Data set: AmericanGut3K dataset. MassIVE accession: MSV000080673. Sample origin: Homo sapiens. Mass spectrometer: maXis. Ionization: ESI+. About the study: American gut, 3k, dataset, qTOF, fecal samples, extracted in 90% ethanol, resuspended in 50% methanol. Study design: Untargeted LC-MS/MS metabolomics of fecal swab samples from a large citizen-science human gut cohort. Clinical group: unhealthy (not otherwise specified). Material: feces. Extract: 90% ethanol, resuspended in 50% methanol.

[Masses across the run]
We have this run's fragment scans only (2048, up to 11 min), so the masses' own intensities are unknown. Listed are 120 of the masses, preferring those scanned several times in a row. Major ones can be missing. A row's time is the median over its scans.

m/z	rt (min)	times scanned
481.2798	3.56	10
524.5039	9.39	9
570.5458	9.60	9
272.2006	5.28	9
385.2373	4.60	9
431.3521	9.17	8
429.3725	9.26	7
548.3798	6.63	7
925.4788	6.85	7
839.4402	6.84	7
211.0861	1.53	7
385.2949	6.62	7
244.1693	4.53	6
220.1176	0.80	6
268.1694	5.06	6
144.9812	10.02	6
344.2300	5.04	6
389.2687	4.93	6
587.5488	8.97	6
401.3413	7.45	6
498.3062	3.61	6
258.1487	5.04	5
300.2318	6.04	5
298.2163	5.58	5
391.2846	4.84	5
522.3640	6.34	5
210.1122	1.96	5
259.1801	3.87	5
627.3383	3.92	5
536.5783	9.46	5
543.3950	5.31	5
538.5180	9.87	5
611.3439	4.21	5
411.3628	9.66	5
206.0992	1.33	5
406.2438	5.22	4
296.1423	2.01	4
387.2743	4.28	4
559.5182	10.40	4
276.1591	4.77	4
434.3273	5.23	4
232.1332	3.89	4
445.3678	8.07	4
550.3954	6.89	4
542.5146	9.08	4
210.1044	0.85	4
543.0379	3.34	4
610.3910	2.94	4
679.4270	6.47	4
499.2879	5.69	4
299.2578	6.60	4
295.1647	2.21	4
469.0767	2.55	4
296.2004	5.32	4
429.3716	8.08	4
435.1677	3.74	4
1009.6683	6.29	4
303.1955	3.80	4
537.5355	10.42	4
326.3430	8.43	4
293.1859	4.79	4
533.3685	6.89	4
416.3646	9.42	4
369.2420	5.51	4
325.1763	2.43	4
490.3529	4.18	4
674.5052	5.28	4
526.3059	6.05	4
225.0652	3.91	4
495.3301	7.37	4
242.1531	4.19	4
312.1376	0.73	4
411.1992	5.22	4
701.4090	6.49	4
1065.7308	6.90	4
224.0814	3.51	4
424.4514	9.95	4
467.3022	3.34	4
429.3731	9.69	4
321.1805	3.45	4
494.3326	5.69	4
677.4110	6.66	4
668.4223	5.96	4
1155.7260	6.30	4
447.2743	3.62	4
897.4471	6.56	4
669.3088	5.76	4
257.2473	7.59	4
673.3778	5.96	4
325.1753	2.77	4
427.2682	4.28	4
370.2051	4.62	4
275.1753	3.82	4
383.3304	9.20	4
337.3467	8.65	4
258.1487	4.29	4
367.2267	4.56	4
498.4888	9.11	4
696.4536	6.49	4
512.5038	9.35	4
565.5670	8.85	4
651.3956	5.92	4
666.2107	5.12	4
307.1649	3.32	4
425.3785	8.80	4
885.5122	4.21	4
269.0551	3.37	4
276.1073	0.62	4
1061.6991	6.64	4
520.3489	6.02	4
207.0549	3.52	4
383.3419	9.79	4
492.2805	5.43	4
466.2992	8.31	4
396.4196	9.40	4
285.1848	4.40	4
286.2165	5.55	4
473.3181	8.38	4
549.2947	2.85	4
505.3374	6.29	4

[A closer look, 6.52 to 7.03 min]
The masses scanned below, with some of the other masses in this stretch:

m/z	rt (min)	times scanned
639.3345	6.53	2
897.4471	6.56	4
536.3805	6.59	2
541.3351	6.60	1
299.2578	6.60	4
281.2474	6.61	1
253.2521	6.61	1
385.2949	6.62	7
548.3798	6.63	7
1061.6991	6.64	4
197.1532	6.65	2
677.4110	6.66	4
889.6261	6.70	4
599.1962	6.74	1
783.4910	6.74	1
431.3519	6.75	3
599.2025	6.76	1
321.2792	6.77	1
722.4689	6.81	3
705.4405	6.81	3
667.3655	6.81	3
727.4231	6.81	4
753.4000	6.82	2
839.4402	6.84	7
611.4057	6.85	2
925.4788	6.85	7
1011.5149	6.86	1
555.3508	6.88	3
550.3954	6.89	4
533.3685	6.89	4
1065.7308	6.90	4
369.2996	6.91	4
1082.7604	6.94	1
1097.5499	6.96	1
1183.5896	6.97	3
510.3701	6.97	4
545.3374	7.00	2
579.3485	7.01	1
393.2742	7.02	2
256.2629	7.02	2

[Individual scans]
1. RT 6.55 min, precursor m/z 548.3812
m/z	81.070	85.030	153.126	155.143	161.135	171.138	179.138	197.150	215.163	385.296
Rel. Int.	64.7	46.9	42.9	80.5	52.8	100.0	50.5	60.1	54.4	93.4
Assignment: Ion formula probably C28H54NO9+. This scan alone may not settle the call.

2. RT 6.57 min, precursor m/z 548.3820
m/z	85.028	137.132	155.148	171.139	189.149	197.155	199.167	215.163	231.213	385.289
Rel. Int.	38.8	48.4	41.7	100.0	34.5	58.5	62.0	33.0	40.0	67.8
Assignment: Low-mass fragments fit 137.132 C10H17+, 85.028 C4H5O2+. No confident formula. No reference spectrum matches.

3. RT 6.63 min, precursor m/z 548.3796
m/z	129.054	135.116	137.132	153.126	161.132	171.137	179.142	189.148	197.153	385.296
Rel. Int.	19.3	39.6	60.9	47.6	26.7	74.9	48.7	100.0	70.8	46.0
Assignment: Ion C28H54NO9+, likely [M+NH4]+ of C28H50O9; structure open. Likely class: Fatty Acyls.
Assigned peaks:
- 385.296 C22H41O5+
- 197.153 C12H21O2+
- 189.148 C10H21O3+
- 179.142 C12H19O+
- 171.137 C10H19O2+
- 161.132 C12H17+
- 153.126 C10H17O+
- 137.132 C10H17+
- 135.116 C10H15+
- 129.054 C6H9O3+
Candidates for C28H50O9 [M+NH4]+, with the chance of each:
- CCCCCCC=CCC(CC(=O)OC(CCCCCCC)CC(=O)O)OC1OC(C)C(O)C(O)C1O (0.29)
- CCCCCCC=CCC(CC(=O)O)OC(=O)CC(CCCCCCC)OC1OC(C)C(O)C(O)C1O (in silico) (0.04)
- something else (0.67)

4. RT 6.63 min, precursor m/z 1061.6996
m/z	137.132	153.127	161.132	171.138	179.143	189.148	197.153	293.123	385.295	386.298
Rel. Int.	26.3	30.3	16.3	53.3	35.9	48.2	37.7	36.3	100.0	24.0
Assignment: Appears at about the same time as scan 3, and the two masses fit one molecule, C28H50O9, as [M+NH4]+ there and [2M+H]+ here. The ion is then C56H101O18+.
Assigned peaks:
- 385.295 C22H41O5+
- 293.123 C12H21O8+
- 197.153 C12H21O2+
- 189.148 C10H21O3+
- 179.143 C12H19O+
- 171.138 C10H19O2+
- 161.132 C12H17+
- 153.127 C10H17O+
- 137.132 C10H17+

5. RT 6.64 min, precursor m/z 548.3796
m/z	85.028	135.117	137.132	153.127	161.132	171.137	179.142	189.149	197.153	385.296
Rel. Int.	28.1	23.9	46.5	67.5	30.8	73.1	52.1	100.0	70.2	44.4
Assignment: Ion C28H54NO9+, likely [M+NH4]+ of C28H50O9; structure open. Likely class: Fatty Acyls.
Assigned peaks:
- 385.296 C22H41O5+
- 197.153 C12H21O2+
- 189.149 C10H21O3+
- 171.137 C10H19O2+
- 161.132 C12H17+
- 153.127 C10H17O+
- 137.132 C10H17+
- 135.117 C10H15+
- 85.028 C4H5O2+
Candidates for C28H50O9 [M+NH4]+, with the chance of each:
- CCCCCCC=CCC(CC(=O)OC(CCCCCCC)CC(=O)O)OC1OC(C)C(O)C(O)C1O (0.29)
- CCCCCCC=CCC(CC(=O)O)OC(=O)CC(CCCCCCC)OC1OC(C)C(O)C(O)C1O (in silico) (0.04)
- something else (0.67)

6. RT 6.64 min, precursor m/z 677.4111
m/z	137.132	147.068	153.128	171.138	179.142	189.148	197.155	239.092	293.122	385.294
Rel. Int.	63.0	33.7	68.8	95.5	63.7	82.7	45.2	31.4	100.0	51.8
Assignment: Ion C34H61O13+, likely [M+H]+ of C34H60O13; structure open.
Assigned peaks:
- 385.294 C22H41O5+
- 293.122 C12H21O8+
- 239.092 C12H15O5+
- 189.148 C10H21O3+
- 179.142 C12H19O+
- 171.138 C10H19O2+
- 153.128 C10H17O+
- 137.132 C10H17+
Candidates for C34H60O13 [M+H]+, with the chance of each:
- CCCCCCCC=CC(CC(=O)O)OC(=O)CC(CCCCCCC)OC1OC(C)C(O)C(O)C1OC1OC(C)C(O)C(O)C1O (in silico) (0.10)
- CCCCCC=CCCC(CC(=O)OC(CCCCCCC)CC(=O)O)OC1OC(C)C(O)C(O)C1OC1OC(C)C(O)C(O)C1O (0.03)
- something else (0.87)

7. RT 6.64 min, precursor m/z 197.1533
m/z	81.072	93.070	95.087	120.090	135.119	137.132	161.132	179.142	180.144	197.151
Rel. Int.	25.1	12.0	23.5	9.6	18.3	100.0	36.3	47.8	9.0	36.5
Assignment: Ion C12H21O2+, likely [M+H]+ of C12H20O2; structure open. This scan alone may not settle the call.
Assigned peaks:
- 197.151 precursor
- 179.142 C12H19O+ loss of H2O
- 161.132 C12H17+ loss of 2 H2O
- 137.132 C10H17+ loss of C2H4O2
- 93.070 C7H9+

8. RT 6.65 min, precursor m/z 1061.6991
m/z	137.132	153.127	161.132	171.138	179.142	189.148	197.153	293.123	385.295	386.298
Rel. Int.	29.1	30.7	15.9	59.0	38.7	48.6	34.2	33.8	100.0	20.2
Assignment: Comes out with scan 3, and the two masses fit one molecule, C28H50O9, as [M+NH4]+ there and [2M+H]+ here. Tentatively CCCCC=CCC(CC(=O)OC(CCCCCCCCC)CC(=O)O)OC1OC(C)C(O)C(O)C1O or a related isomer (C28H50O9, [2M+H]+). This ion alone may not settle the call.
Assigned peaks:
- 385.295 C22H41O5+
- 293.123 C12H21O8+
- 197.153 C12H21O2+
- 189.148 C10H21O3+
- 179.142 C12H19O+
- 171.138 C10H19O2+
- 161.132 C12H17+
- 153.127 C10H17O+
- 137.132 C10H17+

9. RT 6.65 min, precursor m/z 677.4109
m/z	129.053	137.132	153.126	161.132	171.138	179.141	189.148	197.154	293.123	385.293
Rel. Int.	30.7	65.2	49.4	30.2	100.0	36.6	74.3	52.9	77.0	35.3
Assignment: Ion C34H61O13+, likely [M+H]+ of C34H60O13; structure open.
Assigned peaks:
- 385.293 C22H41O5+
- 293.123 C12H21O8+
- 197.154 C12H21O2+
- 189.148 C10H21O3+
- 171.138 C10H19O2+
- 161.132 C12H17+
- 153.126 C10H17O+
- 137.132 C10H17+
Candidates for C34H60O13 [M+H]+, with the chance of each:
- CCCCCCCC=CC(CC(=O)O)OC(=O)CC(CCCCCCC)OC1OC(C)C(O)C(O)C1OC1OC(C)C(O)C(O)C1O (in silico) (0.10)
- CCCCCC=CCCC(CC(=O)OC(CCCCCCC)CC(=O)O)OC1OC(C)C(O)C(O)C1OC1OC(C)C(O)C(O)C1O (0.03)
- something else (0.87)

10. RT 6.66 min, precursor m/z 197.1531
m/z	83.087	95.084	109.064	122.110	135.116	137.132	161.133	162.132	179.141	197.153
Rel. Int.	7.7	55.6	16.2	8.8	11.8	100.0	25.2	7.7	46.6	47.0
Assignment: Ion C12H21O2+, likely [M+H]+ of C12H20O2; structure open. This scan alone may not settle the call.
Assigned peaks:
- 197.153 precursor
- 137.132 C10H17+ loss of C2H4O2
- 135.116 C10H15+ loss of C2H6O2
- 109.064 C7H9O+ loss of C5H12O

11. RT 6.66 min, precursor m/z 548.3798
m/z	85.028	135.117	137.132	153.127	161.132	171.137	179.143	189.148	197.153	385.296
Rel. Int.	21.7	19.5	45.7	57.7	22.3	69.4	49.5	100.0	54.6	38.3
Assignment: Comes out with scan 8, and together they fit one molecule, C28H50O9, as [2M+H]+ there and [M+NH4]+ here. That would make the ion C28H54NO9+.
Assigned peaks:
- 385.296 C22H41O5+
- 197.153 C12H21O2+
- 189.148 C10H21O3+
- 179.143 C12H19O+
- 171.137 C10H19O2+
- 161.132 C12H17+
- 153.127 C10H17O+
- 137.132 C10H17+
- 135.117 C10H15+
- 85.028 C4H5O2+
Candidates for C28H50O9 [M+NH4]+, with the chance of each:
- CCCCCCC=CCC(CC(=O)OC(CCCCCCC)CC(=O)O)OC1OC(C)C(O)C(O)C1O (0.29)
- CCCCCCC=CCC(CC(=O)O)OC(=O)CC(CCCCCCC)OC1OC(C)C(O)C(O)C1O (in silico) (0.04)
- something else (0.67)

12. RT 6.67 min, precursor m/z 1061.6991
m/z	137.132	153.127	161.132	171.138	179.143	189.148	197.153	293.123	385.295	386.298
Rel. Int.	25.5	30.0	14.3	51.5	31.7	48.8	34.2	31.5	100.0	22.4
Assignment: Elutes with scan 3, and the two masses fit one molecule, C28H50O9, as [M+NH4]+ there and [2M+H]+ here. Tentatively CCCCC=CCC(CC(=O)OC(CCCCCCCCC)CC(=O)O)OC1OC(C)C(O)C(O)C1O or a related isomer (C28H50O9, [2M+H]+). Likely class: Fatty Acyls. This ion alone may not settle the call.
Assigned peaks:
- 385.295 C22H41O5+
- 293.123 C12H21O8+
- 197.153 C12H21O2+
- 189.148 C10H21O3+
- 179.143 C12H19O+
- 171.138 C10H19O2+
- 161.132 C12H17+
- 153.127 C10H17O+
- 137.132 C10H17+

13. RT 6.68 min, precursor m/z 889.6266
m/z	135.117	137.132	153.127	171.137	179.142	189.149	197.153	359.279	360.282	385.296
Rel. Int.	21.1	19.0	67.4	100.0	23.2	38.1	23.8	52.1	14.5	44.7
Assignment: Low-mass fragments fit 153.127 C10H17O+, 137.132 C10H17+, 135.117 C10H15+. No confident formula. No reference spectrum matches.

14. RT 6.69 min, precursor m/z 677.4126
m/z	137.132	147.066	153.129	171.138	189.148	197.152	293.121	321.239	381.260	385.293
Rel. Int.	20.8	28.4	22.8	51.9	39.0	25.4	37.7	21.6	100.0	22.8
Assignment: Ion formula probably C34H61O13+. This scan alone may not settle the call.

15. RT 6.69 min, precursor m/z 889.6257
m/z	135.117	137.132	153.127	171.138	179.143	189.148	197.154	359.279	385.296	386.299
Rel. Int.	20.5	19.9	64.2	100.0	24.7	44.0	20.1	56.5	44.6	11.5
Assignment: Low-mass fragments fit 171.138 C10H19O2+, 153.127 C10H17O+, 137.132 C10H17+, 135.117 C10H15+. No confident formula. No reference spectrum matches.

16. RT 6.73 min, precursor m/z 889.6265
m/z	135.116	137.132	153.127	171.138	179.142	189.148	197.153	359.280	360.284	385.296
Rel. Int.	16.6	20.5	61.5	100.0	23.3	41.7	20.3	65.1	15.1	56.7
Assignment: Low-mass fragments fit 171.138 C10H19O2+, 153.127 C10H17O+, 137.132 C10H17+, 135.116 C10H15+. No confident formula. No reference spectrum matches.

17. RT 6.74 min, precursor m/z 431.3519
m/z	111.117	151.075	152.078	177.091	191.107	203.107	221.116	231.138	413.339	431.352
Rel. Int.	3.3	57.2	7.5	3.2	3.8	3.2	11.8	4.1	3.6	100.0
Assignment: The ion is C28H47O3+. Likely class: Prenol lipids.
Assigned peaks:
- 431.352 precursor
- 413.339 C28H45O2+ loss of H2O
- 231.138 C15H19O2+
- 221.116 C13H17O3+
- 203.107 C13H15O2+
- 191.107 C12H15O2+
- 177.091 C11H13O2+
- 151.075 C9H11O2+
- 111.117 C8H15+

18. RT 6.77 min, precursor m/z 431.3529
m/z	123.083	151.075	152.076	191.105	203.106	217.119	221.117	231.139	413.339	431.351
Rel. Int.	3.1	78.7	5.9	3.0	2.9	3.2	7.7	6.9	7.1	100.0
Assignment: Ion C28H47O3+, likely [M+H]+ of C28H46O3; structure open. Likely class: Prenol lipids.
Assigned peaks:
- 431.351 precursor
- 413.339 C28H45O2+ loss of H2O
- 221.117 C13H17O3+
- 151.075 C9H11O2+
Candidates for C28H46O3 [M+H]+, with the chance of each:
- Cc1c(O)cc2c(c1C)OC(C)(C(=O)CCC(C)CCCC(C)CCCC(C)C)CC2 (in silico) (0.08)
- Cc1c(O)cc2c(c1C)OC(C)(CCCC(C)CCCC(C)CCCC(C)C)CC2=O (0.04)
- something else (0.88)

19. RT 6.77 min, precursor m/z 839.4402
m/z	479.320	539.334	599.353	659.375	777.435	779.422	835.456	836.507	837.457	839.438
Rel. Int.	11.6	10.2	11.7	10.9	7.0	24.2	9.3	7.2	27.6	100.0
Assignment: Ion formula probably C41H68NaO16+. This scan alone may not settle the call.

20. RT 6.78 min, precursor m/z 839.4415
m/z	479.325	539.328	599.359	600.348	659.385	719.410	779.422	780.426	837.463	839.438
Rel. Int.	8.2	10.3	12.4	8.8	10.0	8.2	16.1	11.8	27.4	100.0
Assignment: Ion formula probably C41H68NaO16+. This scan alone may not settle the call.

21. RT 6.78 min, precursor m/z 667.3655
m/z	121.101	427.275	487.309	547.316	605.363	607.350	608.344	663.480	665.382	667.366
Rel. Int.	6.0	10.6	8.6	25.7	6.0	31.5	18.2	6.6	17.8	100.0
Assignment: Low-mass fragments fit 121.101 C9H13+. No confident formula. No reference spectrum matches.

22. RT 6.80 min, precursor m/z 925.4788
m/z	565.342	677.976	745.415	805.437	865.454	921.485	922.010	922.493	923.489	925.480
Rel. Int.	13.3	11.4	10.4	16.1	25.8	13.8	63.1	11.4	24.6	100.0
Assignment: Ion formula probably C45H74NaO18+. This scan alone may not settle the call.

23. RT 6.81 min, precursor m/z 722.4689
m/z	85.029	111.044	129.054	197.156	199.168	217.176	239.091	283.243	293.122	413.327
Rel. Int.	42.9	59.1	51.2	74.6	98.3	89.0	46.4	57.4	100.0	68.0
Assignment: Ion formula probably C34H69NNaO13+. This ion alone may not settle the call.

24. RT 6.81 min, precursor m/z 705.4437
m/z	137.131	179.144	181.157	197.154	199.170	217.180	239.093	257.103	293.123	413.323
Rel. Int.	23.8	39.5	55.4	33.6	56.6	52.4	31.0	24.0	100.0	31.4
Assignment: No confident formula. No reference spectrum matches.

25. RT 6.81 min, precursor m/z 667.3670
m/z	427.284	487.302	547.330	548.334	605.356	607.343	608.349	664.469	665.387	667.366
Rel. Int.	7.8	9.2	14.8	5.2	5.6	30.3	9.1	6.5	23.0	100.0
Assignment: Neutral losses: C6H12O6 to 487.302. No confident formula. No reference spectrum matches.

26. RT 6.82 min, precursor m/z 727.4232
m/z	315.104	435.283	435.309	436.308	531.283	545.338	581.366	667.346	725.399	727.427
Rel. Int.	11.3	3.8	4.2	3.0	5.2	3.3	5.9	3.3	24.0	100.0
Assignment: Neutral losses: C6H10O4 to 581.366. No confident formula. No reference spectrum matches.

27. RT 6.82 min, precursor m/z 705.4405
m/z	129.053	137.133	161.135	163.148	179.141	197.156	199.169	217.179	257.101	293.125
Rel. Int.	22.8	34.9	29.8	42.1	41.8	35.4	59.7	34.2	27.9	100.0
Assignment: Ion C34H66NaO13+, likely [M+Na]+ of C34H66O13; structure open. This scan alone may not settle the call.
Assigned peaks:
- 257.101 C12H17O6+
- 217.179 C12H25O3+
- 199.169 C12H23O2+
- 179.141 C10H20NaO+
- 163.148 C12H19+
- 137.133 C10H17+
- 129.053 C6H9O3+
Candidates for C34H66O13 [M+Na]+, with the chance of each:
- CCCCCCCCCCCCCC(=O)OCCOCCOCCOCCOCCOCCOCCOCCOCCOCC(=O)O (in silico) (0.17)
- something else (0.83)

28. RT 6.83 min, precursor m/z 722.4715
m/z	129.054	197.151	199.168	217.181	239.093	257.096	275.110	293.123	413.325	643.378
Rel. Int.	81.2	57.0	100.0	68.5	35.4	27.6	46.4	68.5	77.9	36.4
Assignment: Low-mass fragments fit 129.054 C6H9O3+. No confident formula. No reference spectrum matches.

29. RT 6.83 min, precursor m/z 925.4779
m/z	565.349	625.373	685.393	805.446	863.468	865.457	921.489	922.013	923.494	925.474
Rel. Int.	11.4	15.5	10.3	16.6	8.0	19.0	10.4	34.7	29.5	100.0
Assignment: Ion formula probably C45H74NaO18+. This scan alone may not settle the call.

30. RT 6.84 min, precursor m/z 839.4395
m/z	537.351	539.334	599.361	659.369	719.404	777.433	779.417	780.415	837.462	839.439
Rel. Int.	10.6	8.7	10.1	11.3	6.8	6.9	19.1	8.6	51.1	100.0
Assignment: Ion formula probably C41H68NaO16+. This scan alone may not settle the call.

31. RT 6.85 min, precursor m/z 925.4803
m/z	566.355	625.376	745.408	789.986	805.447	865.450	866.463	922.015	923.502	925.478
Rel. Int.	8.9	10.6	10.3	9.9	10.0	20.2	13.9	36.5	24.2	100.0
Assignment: Ion formula probably C45H74NaO18+. This scan alone may not settle the call.

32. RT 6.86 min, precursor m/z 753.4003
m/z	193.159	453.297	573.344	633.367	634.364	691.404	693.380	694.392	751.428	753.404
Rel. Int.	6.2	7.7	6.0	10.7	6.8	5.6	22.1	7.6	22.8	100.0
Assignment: Neutral losses: C2H4O2 to 693.380. No confident formula. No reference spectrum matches.

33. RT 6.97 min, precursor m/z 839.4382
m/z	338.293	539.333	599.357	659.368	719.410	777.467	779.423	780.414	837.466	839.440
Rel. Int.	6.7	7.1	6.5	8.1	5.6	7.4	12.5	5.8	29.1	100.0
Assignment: Ion formula probably C41H68NaO16+. This scan alone may not settle the call.

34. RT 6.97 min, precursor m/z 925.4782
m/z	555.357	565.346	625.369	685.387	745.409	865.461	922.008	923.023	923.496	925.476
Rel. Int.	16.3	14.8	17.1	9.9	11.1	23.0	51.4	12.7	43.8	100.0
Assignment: Ion formula probably C45H74NaO18+. This scan alone may not settle the call.

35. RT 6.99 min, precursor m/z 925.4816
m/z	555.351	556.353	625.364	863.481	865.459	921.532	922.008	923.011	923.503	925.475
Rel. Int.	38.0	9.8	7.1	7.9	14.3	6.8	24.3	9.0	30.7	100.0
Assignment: Neutral losses: C2H4O2 to 865.459. No confident formula. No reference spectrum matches.

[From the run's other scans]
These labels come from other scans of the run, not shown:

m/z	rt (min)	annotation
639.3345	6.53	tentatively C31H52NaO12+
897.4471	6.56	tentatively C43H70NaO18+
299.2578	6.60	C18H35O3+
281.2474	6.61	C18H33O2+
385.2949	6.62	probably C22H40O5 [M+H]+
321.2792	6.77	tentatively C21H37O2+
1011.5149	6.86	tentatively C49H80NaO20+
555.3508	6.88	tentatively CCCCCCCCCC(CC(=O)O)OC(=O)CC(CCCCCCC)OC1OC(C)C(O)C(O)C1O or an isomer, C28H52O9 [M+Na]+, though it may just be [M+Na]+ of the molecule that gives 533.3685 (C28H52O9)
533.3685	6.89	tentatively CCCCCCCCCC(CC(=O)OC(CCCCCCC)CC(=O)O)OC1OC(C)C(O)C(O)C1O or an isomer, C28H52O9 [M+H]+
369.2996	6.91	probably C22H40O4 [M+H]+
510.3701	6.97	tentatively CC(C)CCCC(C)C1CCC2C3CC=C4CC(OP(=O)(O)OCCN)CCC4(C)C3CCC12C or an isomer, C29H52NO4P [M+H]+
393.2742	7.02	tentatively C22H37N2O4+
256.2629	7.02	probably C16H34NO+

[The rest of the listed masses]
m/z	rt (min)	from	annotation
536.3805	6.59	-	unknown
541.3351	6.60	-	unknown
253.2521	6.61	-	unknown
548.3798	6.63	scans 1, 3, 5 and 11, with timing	probably [M+NH4]+ of the molecule that gives 1061.6991 (C28H50O9)
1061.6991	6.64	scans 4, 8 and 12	tentatively CCCCC=CCC(CC(=O)OC(CCCCCCCCC)CC(=O)O)OC1OC(C)C(O)C(O)C1O or an isomer, C28H50O9 [2M+H]+
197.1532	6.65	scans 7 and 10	probably C12H20O2 [M+H]+
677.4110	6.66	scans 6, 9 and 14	probably C34H60O13 [M+H]+
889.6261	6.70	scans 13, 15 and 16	unknown
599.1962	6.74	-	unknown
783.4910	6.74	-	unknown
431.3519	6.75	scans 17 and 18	probably C28H46O3 [M+H]+
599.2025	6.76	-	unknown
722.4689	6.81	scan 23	tentatively C34H69NNaO13+
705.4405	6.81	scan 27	probably C34H66O13 [M+Na]+
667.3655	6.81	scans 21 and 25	unknown
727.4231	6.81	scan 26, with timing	probably [M+2Na-H]+ of the molecule that gives 705.4405 (C34H66O13)
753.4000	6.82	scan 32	unknown
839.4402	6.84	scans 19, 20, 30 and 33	tentatively C41H68NaO16+
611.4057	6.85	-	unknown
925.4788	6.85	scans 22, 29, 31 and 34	tentatively C45H74NaO18+
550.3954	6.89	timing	probably [M+NH4]+ of the molecule that gives 533.3685 (C28H52O9)
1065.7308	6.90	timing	probably [2M+H]+ of the molecule that gives 533.3685 (C28H52O9)
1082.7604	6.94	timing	probably [2M+NH4]+ of the molecule that gives 533.3685 (C28H52O9)
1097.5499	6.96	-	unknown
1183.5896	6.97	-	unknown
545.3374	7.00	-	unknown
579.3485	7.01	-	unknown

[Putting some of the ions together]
- At 6.64 min, 2 masses probably come from one molecule, tentatively CCCCC=CCC(CC(=O)OC(CCCCCCCCC)CC(=O)O)OC1OC(C)C(O)C(O)C1O or an isomer (C28H50O9): 1061.6991 [2M+H]+ and 548.3798 [M+NH4]+.
- At 6.81 min, 2 masses probably come from one molecule, C34H66O13: 705.4405 [M+Na]+ and 727.4231 [M+2Na-H]+.
- At 6.89 min, 4 masses probably come from one molecule, tentatively CCCCCCCCCC(CC(=O)OC(CCCCCCC)CC(=O)O)OC1OC(C)C(O)C(O)C1O or an isomer (C28H52O9): 533.3685 [M+H]+, 550.3954 [M+NH4]+, 1065.7308 [2M+H]+ and 1082.7604 [2M+NH4]+.